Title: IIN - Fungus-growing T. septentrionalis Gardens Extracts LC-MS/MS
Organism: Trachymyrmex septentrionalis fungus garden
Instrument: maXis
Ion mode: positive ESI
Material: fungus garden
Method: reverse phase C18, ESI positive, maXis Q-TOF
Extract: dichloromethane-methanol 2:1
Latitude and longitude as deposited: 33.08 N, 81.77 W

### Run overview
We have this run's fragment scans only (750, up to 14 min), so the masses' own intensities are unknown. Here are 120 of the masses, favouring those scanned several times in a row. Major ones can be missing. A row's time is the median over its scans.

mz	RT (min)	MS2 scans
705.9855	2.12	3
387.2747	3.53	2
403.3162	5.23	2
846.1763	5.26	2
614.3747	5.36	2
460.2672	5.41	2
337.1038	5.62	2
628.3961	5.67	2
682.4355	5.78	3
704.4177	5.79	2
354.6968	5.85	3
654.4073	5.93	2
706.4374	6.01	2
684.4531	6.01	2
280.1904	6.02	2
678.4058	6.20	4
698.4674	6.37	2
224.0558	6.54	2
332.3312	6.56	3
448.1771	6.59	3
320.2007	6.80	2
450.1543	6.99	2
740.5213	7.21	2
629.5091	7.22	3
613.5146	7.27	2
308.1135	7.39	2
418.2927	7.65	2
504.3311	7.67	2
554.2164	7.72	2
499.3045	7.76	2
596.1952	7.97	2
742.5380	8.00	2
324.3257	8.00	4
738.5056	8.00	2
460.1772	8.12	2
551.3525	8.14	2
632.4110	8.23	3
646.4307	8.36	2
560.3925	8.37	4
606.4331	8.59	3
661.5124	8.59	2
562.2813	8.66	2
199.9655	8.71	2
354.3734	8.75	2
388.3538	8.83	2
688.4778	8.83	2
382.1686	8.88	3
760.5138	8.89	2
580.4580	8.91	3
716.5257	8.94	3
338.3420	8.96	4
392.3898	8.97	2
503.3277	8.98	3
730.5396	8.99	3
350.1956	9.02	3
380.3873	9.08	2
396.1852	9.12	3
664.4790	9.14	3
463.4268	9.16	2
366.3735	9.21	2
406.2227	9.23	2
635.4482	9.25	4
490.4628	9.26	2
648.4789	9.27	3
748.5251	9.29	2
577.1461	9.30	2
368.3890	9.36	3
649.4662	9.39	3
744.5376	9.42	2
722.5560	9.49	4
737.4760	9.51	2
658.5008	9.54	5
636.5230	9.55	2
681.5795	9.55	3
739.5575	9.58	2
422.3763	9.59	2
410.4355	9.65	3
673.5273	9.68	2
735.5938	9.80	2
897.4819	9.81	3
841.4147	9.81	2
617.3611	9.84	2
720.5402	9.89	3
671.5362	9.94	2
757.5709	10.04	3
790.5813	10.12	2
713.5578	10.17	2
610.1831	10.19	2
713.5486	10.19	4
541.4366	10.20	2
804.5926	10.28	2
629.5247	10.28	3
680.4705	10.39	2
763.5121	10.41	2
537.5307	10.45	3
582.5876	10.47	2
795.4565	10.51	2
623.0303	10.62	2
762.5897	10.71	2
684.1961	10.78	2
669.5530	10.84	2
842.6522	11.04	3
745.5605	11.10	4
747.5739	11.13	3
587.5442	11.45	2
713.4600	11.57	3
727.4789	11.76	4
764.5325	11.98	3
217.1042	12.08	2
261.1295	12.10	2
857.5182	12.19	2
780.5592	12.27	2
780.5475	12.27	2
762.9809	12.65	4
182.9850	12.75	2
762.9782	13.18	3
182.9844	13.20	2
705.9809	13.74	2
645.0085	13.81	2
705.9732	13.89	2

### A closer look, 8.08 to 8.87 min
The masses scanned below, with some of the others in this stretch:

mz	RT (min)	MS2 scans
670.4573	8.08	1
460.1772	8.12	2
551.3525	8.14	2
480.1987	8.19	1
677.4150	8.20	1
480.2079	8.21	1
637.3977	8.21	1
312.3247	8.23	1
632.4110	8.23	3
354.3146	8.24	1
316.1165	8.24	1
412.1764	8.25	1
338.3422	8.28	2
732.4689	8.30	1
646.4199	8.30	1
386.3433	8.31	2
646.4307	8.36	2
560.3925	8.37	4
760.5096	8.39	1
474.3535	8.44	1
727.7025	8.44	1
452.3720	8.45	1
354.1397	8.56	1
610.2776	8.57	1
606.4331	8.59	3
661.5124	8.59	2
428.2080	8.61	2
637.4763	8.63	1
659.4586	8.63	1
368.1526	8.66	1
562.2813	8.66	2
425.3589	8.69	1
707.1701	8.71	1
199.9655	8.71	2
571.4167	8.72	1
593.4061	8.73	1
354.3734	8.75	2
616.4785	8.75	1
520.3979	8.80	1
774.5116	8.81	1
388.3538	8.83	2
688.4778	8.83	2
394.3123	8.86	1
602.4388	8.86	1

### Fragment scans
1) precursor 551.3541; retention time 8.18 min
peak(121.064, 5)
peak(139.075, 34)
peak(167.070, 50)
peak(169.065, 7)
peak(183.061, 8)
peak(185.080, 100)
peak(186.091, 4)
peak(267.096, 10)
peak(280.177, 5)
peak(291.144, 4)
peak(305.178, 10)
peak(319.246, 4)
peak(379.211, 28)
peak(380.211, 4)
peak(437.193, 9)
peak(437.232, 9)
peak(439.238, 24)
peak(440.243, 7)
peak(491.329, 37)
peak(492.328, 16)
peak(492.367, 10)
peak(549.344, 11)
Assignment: C29H52NaO8+; most likely C29H52O8 as [M+Na]+. No structure assigned.
Peak formulas, by exact mass: 139.075 C8H11O2+ | 167.070 C9H11O3+ | 169.065 C12H9O+ | 291.144 C13H23O7+ | 319.246 C17H35O5+ | 379.211 C19H32NaO6+ (loss of C10H20O2)

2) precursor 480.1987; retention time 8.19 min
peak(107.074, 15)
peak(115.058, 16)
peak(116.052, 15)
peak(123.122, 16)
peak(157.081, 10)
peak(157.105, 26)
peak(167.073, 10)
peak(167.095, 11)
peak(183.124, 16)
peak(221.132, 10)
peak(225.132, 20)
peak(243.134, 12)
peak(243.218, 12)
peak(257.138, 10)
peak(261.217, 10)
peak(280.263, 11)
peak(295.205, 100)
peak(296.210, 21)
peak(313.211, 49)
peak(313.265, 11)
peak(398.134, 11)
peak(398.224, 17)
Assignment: Tentative formulas, best first: C23H34N3O4S2+, score 0.08. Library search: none.

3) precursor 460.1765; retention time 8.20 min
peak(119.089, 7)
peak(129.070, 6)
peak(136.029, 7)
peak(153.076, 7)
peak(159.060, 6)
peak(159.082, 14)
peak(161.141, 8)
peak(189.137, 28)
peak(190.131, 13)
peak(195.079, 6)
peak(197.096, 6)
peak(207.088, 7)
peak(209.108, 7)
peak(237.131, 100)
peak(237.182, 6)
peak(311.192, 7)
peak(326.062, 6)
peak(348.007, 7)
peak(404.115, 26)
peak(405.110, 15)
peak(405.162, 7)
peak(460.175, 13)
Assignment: Precursor loses C4H8 to 404.115. Low-mass fragments fit 129.070 C10H9+. No formula scored well. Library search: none.

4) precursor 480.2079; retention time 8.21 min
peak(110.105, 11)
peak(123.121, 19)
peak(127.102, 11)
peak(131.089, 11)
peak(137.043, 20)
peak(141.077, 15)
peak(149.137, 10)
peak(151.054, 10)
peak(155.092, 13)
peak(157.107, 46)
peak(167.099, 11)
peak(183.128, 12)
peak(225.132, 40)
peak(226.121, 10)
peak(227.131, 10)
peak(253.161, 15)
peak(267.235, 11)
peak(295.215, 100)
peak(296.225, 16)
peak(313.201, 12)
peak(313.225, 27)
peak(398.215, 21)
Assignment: No formula scored well. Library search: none.

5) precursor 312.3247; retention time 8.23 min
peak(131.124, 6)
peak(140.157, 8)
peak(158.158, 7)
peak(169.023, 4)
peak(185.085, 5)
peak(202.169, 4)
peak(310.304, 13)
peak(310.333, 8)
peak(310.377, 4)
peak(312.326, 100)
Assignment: Ion formula C20H42NO+; adduct and structure open. This scan alone may not settle the call.

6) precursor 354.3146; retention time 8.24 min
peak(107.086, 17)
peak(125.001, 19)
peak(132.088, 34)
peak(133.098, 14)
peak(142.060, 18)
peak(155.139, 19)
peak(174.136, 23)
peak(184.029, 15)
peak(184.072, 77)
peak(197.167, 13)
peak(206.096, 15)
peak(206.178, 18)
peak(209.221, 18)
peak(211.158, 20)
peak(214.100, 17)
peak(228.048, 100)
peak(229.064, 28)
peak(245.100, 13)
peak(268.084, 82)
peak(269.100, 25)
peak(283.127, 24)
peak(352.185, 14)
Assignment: Low-mass fragments fit 142.060 C5H8N3O2+, 107.086 C8H11+. No formula scored well. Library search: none.

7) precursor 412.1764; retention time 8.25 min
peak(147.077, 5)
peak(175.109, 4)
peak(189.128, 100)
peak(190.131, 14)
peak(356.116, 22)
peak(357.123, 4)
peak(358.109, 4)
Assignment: Reads as metal adduct ion.

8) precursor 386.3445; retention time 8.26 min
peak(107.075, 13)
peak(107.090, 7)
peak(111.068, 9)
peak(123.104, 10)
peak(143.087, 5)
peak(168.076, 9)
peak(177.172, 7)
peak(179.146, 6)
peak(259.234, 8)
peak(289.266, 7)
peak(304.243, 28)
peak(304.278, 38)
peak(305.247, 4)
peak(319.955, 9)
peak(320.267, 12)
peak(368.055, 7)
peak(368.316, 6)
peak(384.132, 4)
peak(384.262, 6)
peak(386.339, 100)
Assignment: Tentative composition C26H44NO+. This scan alone may not settle the call.

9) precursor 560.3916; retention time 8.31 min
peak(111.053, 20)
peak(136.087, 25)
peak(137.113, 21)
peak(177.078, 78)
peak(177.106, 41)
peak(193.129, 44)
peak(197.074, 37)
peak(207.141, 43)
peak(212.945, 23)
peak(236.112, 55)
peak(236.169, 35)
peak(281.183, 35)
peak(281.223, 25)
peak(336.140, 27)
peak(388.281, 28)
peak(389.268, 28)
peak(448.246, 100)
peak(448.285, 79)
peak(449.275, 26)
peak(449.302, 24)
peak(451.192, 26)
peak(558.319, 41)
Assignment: Tentative composition C31H55NNaO6+. This scan alone may not settle the call.

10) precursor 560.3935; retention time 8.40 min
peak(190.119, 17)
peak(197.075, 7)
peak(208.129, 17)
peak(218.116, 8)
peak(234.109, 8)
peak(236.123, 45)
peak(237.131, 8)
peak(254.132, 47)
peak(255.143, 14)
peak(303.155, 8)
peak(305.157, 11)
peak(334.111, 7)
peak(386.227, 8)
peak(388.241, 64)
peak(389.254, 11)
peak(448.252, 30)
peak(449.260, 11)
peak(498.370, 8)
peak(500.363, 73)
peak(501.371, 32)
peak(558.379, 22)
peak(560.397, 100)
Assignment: Tentative composition C31H55NNaO6+. This scan alone may not settle the call.

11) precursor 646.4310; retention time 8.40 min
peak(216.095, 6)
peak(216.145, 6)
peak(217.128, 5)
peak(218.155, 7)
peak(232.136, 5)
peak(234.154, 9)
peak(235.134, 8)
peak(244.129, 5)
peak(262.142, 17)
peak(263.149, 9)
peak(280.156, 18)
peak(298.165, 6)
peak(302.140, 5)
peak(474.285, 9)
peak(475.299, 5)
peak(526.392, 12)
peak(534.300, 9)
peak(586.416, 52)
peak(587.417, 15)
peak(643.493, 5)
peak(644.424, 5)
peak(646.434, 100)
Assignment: Tentative composition C35H61NNaO8+. This scan alone may not settle the call.
Peak formulas, by exact mass: 218.155 C14H20NO+ | 235.134 C14H19O3+ | 263.149 C12H23O6+ | 280.156 C15H22NO4+ | 298.165 C15H24NO5+ | 302.140 C17H20NO4+ | 474.285 C25H41NNaO6+ (loss of C10H20O2) | 475.299 C26H44NaO6+ (loss of C9H17NO2) | 526.392 C33H52NO4+ | 534.300 C27H45NNaO8+ (loss of C8H16) | 646.434 precursor

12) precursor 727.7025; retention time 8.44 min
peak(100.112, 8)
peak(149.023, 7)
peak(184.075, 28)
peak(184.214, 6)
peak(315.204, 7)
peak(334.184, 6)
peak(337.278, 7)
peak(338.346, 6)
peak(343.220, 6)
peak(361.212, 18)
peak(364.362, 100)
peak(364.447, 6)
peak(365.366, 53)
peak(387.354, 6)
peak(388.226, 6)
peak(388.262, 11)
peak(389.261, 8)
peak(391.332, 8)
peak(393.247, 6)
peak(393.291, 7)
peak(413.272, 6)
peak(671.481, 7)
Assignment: Tentative composition C48H91N2O2+. This ion alone may not settle the call. Much of the strong signal is not assigned to this ion.

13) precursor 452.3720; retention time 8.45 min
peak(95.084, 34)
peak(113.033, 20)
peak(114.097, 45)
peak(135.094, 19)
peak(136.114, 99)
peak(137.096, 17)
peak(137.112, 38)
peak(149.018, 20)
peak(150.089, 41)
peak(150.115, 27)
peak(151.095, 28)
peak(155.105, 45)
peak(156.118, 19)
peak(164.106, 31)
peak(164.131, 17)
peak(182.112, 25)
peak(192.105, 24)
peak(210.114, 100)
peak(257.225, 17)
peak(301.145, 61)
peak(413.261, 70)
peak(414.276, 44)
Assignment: Tentative composition C27H50NO4+. Much of the strong signal is not assigned to this ion.

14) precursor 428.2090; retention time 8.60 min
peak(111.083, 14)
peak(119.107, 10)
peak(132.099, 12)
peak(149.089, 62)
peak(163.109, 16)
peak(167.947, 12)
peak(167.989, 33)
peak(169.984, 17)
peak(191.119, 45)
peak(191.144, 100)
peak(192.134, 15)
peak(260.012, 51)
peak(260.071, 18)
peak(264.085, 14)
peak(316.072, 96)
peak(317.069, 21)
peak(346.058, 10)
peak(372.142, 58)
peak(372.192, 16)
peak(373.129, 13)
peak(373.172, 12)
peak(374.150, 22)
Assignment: Tentative composition C25H34NOS2+. This scan alone may not settle the call.

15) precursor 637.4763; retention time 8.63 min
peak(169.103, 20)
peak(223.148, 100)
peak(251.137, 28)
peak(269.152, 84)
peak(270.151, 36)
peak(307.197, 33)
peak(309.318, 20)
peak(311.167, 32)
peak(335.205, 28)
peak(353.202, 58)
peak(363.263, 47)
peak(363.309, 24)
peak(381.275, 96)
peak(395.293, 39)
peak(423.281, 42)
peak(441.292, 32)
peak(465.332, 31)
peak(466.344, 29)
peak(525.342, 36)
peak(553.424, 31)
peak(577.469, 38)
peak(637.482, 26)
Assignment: Tentative composition C39H66NaO5+. This ion alone may not settle the call.

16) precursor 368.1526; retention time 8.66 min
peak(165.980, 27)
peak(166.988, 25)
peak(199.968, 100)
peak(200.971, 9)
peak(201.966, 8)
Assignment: Tentative composition C19H30NS3+. Much of the strong signal is not assigned to this ion.

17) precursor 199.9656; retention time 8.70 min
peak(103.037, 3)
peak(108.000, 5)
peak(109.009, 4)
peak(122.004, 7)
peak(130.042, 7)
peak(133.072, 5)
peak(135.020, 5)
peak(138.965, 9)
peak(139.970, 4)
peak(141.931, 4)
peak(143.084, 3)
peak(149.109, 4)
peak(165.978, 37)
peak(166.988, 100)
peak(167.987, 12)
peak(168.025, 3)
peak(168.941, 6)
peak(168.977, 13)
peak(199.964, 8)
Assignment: Tentative composition C7H6NS3+. This scan alone may not settle the call. Much of the strong signal is not assigned to this ion.

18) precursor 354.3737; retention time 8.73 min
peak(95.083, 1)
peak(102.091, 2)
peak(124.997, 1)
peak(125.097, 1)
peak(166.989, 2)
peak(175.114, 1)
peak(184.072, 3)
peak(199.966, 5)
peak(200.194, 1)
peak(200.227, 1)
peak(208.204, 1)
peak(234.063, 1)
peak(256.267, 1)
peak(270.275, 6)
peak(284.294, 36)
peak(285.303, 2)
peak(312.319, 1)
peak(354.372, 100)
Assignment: C23H48NO+; most likely C23H47NO as [M+H]+. No structure assigned. This scan alone may not settle the call.
Ranked candidates for C23H47NO [M+H]+: amylamine-C18:0, CCCCCCCCCCCCCCCCCC(=O)NCCCCC 0.20 | N-(3-methylbutyl)octadecanamide, CCCCCCCCCCCCCCCCCC(=O)NCCC(C)C 0.12 | CCCCCCCCCCCCCCCCCC(=O)NCC(C)CC (in silico) 0.08 | something else 0.60
Peak formulas, by exact mass: 102.091 C5H12NO+ | 284.294 C18H38NO+ (loss of C5H10) | 354.372 precursor

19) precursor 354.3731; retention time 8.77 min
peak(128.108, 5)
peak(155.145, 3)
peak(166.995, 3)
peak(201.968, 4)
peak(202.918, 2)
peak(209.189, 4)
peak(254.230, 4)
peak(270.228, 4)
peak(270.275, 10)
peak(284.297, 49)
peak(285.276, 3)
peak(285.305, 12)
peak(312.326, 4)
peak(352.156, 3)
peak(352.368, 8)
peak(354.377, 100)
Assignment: Tentative formulas, best first: C23H48NO+, score 0.37. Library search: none.

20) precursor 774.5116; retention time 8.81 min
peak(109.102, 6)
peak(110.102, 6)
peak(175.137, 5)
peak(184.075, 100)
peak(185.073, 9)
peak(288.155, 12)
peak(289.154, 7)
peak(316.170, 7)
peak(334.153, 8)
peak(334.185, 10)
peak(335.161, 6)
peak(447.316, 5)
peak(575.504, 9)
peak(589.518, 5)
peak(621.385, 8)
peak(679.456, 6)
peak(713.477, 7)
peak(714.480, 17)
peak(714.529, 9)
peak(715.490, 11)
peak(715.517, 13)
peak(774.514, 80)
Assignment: Tentative composition C44H73NO8P+. This scan alone may not settle the call.
Peak formulas, by exact mass: 109.102 C8H13+ | 288.155 C10H27NO6P+ | 289.154 C14H26O4P+ | 316.170 C22H22NO+ | 575.504 C37H67O4+ (loss of C7H6NO4P) | 589.518 C38H69O4+ (loss of C6H4NO4P) | 714.480 C42H69NO6P+ (loss of C2H4O2) | 774.514 precursor

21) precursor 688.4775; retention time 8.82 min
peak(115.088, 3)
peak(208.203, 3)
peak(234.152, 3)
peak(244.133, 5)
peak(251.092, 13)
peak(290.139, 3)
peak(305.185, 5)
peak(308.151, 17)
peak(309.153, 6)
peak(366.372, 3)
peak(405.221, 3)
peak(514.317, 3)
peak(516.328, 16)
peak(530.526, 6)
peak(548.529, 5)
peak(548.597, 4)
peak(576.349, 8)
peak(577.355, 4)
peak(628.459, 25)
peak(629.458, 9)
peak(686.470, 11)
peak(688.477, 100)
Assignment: Precursor loses C2H4O2 to 628.459. No formula scored well. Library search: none.

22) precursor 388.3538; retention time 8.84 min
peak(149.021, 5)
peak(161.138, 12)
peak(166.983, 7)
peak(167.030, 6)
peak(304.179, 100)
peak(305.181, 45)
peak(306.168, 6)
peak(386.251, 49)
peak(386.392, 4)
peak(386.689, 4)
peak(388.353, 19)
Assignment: Tentative composition C26H46NO+. This scan alone may not settle the call. Much of the strong signal is not assigned to this ion.

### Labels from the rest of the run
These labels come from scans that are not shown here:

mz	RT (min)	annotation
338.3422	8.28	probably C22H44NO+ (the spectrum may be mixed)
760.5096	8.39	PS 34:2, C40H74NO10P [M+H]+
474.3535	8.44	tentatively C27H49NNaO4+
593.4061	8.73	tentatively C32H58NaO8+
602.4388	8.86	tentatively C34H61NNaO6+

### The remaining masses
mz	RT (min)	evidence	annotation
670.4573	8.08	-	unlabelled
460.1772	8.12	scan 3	unlabelled
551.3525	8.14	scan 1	probably C29H52O8 [M+Na]+
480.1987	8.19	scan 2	unlabelled
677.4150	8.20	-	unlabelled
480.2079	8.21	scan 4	unlabelled
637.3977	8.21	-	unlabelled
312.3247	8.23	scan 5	probably C20H42NO+
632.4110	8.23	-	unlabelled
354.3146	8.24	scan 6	unlabelled
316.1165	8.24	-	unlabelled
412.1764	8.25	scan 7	probably a metal adduct ion
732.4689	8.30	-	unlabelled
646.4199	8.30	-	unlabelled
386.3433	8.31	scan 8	tentatively C26H44NO+
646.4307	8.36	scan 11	tentatively C35H61NNaO8+
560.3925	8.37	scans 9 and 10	tentatively C31H55NNaO6+
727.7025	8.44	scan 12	tentatively C48H91N2O2+ (the spectrum may be mixed)
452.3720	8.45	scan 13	tentatively C27H50NO4+ (the spectrum may be mixed)
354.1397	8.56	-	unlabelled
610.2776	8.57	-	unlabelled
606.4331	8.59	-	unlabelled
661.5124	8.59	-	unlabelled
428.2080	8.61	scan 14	tentatively C25H34NOS2+
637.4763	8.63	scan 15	tentatively C39H66NaO5+
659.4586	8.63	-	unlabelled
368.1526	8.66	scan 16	tentatively C19H30NS3+ (the spectrum may be mixed)
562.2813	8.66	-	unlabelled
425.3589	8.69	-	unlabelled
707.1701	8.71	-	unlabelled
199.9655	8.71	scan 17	tentatively C7H6NS3+ (the spectrum may be mixed)
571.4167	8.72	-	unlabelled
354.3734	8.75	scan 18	probably C23H47NO [M+H]+
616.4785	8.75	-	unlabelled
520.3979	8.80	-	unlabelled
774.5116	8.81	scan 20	tentatively C44H73NO8P+
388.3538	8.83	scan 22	tentatively C26H46NO+ (the spectrum may be mixed)
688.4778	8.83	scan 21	unlabelled
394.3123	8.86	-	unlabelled